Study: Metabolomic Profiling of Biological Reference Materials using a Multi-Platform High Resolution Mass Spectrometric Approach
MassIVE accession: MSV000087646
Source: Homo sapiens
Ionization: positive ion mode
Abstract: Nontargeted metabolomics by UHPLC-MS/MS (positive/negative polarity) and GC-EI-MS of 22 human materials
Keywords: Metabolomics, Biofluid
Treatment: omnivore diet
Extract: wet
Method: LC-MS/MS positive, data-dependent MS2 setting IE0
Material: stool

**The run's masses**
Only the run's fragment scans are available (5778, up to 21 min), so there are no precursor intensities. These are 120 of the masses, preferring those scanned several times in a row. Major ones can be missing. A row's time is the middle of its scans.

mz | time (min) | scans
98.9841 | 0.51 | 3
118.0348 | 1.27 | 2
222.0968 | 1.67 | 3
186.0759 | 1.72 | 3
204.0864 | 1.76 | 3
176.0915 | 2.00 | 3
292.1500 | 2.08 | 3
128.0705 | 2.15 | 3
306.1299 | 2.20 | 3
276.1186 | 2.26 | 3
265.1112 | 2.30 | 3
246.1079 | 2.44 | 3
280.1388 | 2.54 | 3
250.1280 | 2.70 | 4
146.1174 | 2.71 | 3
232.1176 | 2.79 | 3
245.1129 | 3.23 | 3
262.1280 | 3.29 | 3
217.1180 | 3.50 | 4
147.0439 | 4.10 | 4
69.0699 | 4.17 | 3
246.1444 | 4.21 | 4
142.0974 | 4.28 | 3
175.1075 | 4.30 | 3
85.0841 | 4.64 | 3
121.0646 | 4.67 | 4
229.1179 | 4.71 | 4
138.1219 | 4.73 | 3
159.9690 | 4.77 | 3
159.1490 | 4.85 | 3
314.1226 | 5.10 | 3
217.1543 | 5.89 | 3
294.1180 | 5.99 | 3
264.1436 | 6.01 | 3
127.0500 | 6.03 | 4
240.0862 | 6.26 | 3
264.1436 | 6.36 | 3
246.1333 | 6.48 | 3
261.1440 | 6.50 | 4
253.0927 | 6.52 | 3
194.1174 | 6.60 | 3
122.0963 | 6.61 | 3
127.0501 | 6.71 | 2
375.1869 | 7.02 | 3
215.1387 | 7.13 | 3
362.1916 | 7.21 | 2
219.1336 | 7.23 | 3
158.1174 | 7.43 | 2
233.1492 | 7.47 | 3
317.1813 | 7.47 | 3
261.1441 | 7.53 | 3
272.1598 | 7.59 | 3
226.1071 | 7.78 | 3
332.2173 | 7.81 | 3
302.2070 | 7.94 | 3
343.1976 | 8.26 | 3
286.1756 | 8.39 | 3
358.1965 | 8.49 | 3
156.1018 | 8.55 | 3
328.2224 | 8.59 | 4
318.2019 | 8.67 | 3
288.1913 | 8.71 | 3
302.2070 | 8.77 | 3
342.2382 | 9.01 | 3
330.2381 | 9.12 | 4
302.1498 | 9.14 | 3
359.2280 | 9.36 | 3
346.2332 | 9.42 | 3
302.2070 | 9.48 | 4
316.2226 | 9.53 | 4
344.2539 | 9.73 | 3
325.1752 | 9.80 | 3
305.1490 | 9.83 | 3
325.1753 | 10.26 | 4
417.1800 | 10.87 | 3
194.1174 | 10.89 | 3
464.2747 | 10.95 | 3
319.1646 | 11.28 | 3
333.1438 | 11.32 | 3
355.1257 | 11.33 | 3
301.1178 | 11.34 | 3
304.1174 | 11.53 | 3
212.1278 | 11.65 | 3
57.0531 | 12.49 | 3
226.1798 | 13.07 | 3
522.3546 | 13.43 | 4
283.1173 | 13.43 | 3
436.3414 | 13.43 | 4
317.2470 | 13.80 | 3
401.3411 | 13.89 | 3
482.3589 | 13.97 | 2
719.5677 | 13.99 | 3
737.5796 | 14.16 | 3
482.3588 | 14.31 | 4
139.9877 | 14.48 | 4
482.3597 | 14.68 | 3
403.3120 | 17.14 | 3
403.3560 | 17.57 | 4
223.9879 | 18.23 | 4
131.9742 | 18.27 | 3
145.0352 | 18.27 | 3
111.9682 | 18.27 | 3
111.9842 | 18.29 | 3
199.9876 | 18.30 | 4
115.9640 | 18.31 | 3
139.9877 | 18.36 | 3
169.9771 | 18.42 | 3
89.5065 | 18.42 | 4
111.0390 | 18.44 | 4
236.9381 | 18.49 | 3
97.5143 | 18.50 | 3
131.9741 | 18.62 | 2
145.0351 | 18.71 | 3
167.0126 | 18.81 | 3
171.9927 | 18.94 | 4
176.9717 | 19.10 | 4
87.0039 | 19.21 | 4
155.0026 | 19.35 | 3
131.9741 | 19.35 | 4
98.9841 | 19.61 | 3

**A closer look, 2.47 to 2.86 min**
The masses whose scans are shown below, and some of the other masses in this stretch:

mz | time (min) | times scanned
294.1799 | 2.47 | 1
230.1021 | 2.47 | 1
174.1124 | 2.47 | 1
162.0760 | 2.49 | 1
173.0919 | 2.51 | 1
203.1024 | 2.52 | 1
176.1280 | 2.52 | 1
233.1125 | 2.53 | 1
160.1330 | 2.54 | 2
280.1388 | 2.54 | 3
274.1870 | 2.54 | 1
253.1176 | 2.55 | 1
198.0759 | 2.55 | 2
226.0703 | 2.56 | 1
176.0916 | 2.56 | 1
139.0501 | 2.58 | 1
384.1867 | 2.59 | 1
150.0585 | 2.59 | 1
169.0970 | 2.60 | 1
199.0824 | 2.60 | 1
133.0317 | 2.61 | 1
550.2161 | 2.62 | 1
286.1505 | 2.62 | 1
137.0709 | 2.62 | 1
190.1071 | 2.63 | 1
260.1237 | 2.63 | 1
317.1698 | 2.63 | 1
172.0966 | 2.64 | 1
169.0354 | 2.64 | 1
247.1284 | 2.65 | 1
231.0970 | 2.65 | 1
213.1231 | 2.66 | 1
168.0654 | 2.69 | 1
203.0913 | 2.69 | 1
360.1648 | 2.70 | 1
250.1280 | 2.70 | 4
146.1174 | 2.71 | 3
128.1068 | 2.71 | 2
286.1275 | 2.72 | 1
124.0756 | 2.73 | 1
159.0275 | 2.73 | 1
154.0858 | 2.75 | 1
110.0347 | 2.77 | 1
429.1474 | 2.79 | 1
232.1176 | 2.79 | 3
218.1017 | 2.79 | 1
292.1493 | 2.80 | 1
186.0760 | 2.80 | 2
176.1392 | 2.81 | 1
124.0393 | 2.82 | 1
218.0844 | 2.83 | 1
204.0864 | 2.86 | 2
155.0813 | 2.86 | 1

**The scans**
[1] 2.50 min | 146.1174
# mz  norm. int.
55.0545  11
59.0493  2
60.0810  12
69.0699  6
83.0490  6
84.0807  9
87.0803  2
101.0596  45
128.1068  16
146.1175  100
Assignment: Ion formula C7H16NO2+; adduct and structure open. Confidence 1.00.

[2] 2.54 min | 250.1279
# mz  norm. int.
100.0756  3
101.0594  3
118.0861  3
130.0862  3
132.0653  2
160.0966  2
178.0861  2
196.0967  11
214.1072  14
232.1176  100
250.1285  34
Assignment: Assigned product ions: 232.1176 C10H18NO5+, 214.1072 C10H16NO4+, 196.0967 C10H14NO3+. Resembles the [M+H]+ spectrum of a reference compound (CCNC(C=O)C(O)C(O)C(O)CO, m/z 208.1179); the precursor differs by +C2H2O. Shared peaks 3, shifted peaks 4. So [M+H]+ of C10H19NO6. The formula is firmer than the structure.

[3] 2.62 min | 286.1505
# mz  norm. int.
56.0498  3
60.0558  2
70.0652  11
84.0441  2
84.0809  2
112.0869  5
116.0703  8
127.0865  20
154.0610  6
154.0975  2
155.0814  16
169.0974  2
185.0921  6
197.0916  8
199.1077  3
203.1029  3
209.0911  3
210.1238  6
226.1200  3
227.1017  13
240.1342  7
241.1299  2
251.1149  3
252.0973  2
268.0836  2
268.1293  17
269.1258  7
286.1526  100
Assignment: Low-mass fragments fit 155.0814 C7H11N2O2+, 154.0610 C6H8N3O2+, 127.0865 C6H11N2O+, 116.0703 C5H10NO2+, 70.0652 C4H8N+. No formula scored well. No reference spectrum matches.

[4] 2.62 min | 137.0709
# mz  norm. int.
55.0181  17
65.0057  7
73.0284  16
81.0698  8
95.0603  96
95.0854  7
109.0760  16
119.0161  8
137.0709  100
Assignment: Ion formula C7H9N2O+; adduct and structure open. Confidence 0.99.

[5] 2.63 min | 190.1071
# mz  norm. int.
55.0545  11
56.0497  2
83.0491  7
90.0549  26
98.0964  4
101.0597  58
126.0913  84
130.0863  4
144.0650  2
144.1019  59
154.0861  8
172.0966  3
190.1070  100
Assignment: Fragment formulas: 144.1019 C7H14NO2+, 126.0913 C7H12NO+, 101.0597 C5H9O2+. Ion formula C8H16NO4+; adduct and structure open. Confidence 1.00. Class: Carboxylic acids and derivatives.

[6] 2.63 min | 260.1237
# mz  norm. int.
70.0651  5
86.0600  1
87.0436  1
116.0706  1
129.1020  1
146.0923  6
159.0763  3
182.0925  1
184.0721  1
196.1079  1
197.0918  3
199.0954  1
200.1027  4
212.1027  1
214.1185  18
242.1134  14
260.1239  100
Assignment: Ion C10H18N3O5+, likely [M+H]+ of C10H17N3O5; structure open. Confidence 0.76.
Candidates for C10H17N3O5 [M+H]+, with the chance of each:
- Linatine, NC(CCC(=O)NN1CCCC1C(=O)O)C(=O)O 19%
- not listed 81%

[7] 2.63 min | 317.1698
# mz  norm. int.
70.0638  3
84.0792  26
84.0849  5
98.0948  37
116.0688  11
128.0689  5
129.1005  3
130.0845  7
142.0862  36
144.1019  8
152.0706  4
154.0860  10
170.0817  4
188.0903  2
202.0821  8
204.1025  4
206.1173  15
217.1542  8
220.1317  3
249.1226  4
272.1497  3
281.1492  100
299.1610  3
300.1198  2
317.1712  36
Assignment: Precursor loses 2 H2O to 281.1492. Low-mass fragments fit 154.0860 C8H12NO2+, 144.1019 C7H14NO2+, 142.0862 C7H12NO2+. No formula scored well. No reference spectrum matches.

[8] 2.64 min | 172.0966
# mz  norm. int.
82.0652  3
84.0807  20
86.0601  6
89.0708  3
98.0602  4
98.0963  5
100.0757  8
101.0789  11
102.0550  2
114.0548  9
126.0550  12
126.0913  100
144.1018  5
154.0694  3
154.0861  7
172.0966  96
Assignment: Fragments: 154.0861 C8H12NO2+, 126.0913 C7H12NO+, 126.0550 C6H8NO2+, 114.0548 C5H8NO2+, 100.0757 C5H10NO+, 84.0807 C5H10N+. Ion formula C8H14NO3+; adduct and structure open. Confidence 1.00. Class: Carboxylic acids and derivatives.

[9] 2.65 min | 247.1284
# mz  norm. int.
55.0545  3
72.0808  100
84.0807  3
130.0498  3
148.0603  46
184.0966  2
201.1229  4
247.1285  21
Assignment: Fragment formulas: 148.0603 C5H10NO4+, 72.0808 C4H10N+, 55.0545 C4H7+. [M+H]+ of Val-Glu (C10H18N2O5); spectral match. C(=O)(O)CCC(NC(=O)C(N)C(C)C)C(=O)O No standard was run, so an isomer is possible. Belongs to Organic acids and derivatives > Carboxylic acids and derivatives.

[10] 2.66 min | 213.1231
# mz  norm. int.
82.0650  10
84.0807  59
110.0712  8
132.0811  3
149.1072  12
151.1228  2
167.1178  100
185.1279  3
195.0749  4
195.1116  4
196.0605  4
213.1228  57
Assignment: Assigned ions: 167.1178 C9H15N2O+, 149.1072 C9H13N2+, 84.0807 C5H10N+, 82.0650 C5H8N+. Ion C10H17N2O3+, likely [M+H]+ of C10H16N2O3; structure open. Confidence 0.88. Class: Carboxylic acids and derivatives.

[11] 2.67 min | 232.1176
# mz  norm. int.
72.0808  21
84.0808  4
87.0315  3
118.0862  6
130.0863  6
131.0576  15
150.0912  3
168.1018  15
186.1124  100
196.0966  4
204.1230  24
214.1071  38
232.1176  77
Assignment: Peaks explained: 214.1071 C10H16NO4+, 204.1230 C9H18NO4+, 186.1124 C9H16NO3+, 72.0808 C4H10N+. Ion formula C10H18NO5+; adduct and structure open. Confidence 1.00. Class: Carboxylic acids and derivatives.

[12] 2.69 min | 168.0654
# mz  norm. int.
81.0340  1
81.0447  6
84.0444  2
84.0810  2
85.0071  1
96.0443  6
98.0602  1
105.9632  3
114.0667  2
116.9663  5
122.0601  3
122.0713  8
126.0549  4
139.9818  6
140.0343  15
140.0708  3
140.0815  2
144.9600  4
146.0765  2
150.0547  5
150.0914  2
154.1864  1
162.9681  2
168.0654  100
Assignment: Peaks explained: 150.0547 C8H8NO2+, 140.0708 C7H10NO2+, 140.0343 C6H6NO3+, 126.0549 C6H8NO2+, 122.0601 C7H8NO+, 96.0443 C5H6NO+. Ion C8H10NO3+, likely [M+H]+ of C8H9NO3; structure open. Confidence 0.97.

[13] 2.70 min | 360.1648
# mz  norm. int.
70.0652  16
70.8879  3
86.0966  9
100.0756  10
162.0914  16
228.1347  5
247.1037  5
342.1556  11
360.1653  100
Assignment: Fragment formulas: 342.1556 C16H24NO7+, 162.0914 C10H12NO+, 70.0652 C4H8N+. Tentative composition C16H26NO8+. Confidence 0.51.

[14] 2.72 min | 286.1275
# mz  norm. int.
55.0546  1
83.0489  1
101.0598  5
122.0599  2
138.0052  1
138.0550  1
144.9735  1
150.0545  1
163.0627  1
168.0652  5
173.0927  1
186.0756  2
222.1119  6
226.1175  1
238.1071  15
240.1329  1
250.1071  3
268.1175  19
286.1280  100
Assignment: Level 4: C13H19NO6 | [M+H]+.

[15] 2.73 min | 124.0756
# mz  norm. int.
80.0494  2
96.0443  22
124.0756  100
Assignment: Assigned product ions: 96.0443 C5H6NO+, 80.0494 C5H6N+. Ion C7H10NO+, likely [M+H]+ of C7H9NO; structure open. Confidence 0.94.

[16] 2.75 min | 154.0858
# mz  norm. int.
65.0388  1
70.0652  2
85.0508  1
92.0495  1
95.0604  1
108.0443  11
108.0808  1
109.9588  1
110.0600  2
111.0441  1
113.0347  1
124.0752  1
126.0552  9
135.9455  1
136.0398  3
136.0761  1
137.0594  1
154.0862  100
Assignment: Assigned ions: 126.0552 C6H8NO2+, 108.0443 C6H6NO+. Ion formula C8H12NO2+; adduct and structure open. Confidence 0.99.

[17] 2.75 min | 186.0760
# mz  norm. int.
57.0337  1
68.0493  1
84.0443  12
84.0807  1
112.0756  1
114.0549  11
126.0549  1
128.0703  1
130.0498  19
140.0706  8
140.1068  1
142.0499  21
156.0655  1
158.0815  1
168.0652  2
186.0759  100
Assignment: Ion formula C8H12NO4+; adduct and structure open. Confidence 1.00.

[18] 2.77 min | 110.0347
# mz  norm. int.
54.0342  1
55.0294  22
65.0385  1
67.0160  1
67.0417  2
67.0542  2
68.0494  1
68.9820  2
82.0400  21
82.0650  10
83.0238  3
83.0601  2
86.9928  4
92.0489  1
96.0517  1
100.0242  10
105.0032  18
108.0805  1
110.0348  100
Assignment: Ion formula C4H4N3O+; adduct and structure open. Another ion of the same compound would help confirm this. Confidence 0.95.

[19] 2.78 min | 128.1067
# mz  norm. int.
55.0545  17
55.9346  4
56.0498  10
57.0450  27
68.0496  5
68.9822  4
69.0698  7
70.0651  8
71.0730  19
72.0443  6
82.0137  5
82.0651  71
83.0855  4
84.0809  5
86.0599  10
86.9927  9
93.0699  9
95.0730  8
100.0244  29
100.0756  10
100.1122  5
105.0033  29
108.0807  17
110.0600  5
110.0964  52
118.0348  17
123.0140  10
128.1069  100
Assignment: Ion formula C7H14NO+; adduct and structure open. Confidence 0.99.
Candidates for C7H13NO [M+H]+, with the chance of each:
- 3-imino-5-methylhexan-2-one, CC(=O)C(=N)CC(C)C 11%
- 1-(pyrrolidin-1-yl)propan-2-one, CC(=O)CN1CCCC1 3%
- not listed 86%

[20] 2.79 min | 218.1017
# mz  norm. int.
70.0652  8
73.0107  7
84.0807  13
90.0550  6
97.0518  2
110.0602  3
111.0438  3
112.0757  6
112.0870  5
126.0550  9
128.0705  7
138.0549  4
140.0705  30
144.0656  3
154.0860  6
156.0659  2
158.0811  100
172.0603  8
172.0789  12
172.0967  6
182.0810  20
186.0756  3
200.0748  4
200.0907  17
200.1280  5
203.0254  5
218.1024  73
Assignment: Assigned ions: 200.0907 C9H14NO4+, 182.0810 C9H12NO3+, 158.0811 C7H12NO3+, 140.0705 C7H10NO2+. Ion C9H16NO5+, likely [M+H]+ of C9H15NO5; structure open. Confidence 0.96.

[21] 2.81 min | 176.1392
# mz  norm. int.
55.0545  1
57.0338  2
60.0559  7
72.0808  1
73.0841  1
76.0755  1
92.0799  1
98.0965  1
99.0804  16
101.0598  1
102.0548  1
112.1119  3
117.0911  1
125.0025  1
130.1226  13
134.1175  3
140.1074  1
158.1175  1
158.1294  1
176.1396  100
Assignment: Assigned product ions: 134.1175 C6H16NO2+, 117.0911 C6H13O2+, 102.0548 C4H8NO2+, 99.0804 C6H11O+, 98.0965 C6H12N+, 57.0338 C3H5O+. Ion C7H18N3O2+, likely [M+H]+ of C7H17N3O2; structure open. Confidence 0.94.

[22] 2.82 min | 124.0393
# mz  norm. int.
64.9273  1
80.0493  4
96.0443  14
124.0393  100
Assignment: Ion C6H6NO2+, likely [M+H]+ of C6H5NO2; structure open. Confidence 0.98.
Candidates for C6H5NO2 [M+H]+, with the chance of each:
- nicotinic acid, O=C(O)c1cccnc1 41%
- Isonicotinic acid, O=C(O)c1ccncc1 18%
- Picolinic acid, O=C(O)c1ccccn1 5%
- not listed 36%

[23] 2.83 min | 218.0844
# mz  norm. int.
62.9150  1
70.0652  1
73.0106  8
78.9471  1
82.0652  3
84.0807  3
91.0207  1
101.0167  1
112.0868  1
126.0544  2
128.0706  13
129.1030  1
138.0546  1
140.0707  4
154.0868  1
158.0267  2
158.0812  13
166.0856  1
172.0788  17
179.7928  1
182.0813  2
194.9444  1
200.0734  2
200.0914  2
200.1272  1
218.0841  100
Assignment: Ion C9H16NO3S+, likely [M+H]+ of C9H15NO3S; structure open. Confidence 0.74.

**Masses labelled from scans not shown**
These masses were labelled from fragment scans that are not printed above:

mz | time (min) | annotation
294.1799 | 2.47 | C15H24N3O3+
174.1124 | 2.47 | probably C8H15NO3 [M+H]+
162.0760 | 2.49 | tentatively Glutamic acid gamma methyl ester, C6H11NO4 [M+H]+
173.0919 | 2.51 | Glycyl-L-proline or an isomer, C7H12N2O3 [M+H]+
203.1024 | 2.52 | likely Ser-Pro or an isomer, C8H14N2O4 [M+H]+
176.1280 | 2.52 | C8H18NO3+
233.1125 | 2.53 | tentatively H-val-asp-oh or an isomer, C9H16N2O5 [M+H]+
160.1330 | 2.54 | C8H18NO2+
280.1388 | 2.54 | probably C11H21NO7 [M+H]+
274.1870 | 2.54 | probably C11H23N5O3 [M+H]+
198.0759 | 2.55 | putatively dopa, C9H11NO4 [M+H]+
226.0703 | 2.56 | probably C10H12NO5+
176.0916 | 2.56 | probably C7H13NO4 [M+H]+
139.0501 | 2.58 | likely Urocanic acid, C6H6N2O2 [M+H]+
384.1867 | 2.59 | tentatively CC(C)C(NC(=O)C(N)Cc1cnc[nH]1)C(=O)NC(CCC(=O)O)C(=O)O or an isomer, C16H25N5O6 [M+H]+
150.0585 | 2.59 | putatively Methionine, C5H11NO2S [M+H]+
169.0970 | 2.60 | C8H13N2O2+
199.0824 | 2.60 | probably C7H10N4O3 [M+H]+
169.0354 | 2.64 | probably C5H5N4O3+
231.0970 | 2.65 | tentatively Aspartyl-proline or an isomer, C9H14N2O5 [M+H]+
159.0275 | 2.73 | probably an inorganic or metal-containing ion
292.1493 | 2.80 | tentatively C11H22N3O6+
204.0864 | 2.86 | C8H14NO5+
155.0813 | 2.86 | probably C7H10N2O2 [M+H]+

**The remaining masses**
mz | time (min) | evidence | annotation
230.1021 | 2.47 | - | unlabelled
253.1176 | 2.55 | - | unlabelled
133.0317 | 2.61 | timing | probably [M+H-NH3]+ of the molecule that gives 150.0585 (putatively Methionine)
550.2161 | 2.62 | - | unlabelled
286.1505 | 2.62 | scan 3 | unlabelled
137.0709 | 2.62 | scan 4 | C7H9N2O+
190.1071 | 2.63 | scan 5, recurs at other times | C8H16NO4+ (perhaps background, or a peak's tail)
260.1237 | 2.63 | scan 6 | probably C10H17N3O5 [M+H]+
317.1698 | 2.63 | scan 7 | unlabelled
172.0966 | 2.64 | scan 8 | C8H14NO3+
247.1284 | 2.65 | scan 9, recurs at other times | putatively Val-Glu, C10H18N2O5 [M+H]+ (perhaps background, or a peak's tail)
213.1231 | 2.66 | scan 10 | probably C10H16N2O3 [M+H]+
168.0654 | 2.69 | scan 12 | probably C8H9NO3 [M+H]+
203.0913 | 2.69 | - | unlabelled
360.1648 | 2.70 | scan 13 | tentatively C16H26NO8+
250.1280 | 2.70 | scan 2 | probably C10H19NO6 [M+H]+
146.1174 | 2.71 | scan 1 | C7H16NO2+
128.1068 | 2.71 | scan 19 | C7H14NO+
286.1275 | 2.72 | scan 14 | probably C13H19NO6 [M+H]+
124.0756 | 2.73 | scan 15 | probably C7H9NO [M+H]+
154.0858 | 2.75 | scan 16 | C8H12NO2+
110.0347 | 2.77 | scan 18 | probably C4H4N3O+
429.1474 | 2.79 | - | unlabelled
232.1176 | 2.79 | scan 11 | C10H18NO5+
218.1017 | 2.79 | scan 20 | probably C9H15NO5 [M+H]+
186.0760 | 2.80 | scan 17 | C8H12NO4+
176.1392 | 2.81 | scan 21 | probably C7H17N3O2 [M+H]+
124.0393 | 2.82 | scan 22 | probably C6H5NO2 [M+H]+
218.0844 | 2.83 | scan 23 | probably C9H15NO3S [M+H]+

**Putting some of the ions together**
- At 2.59 min, 2 masses probably come from one molecule, putatively Methionine (C5H11NO2S): 150.0585 [M+H]+ and 133.0317 [M+H-NH3]+.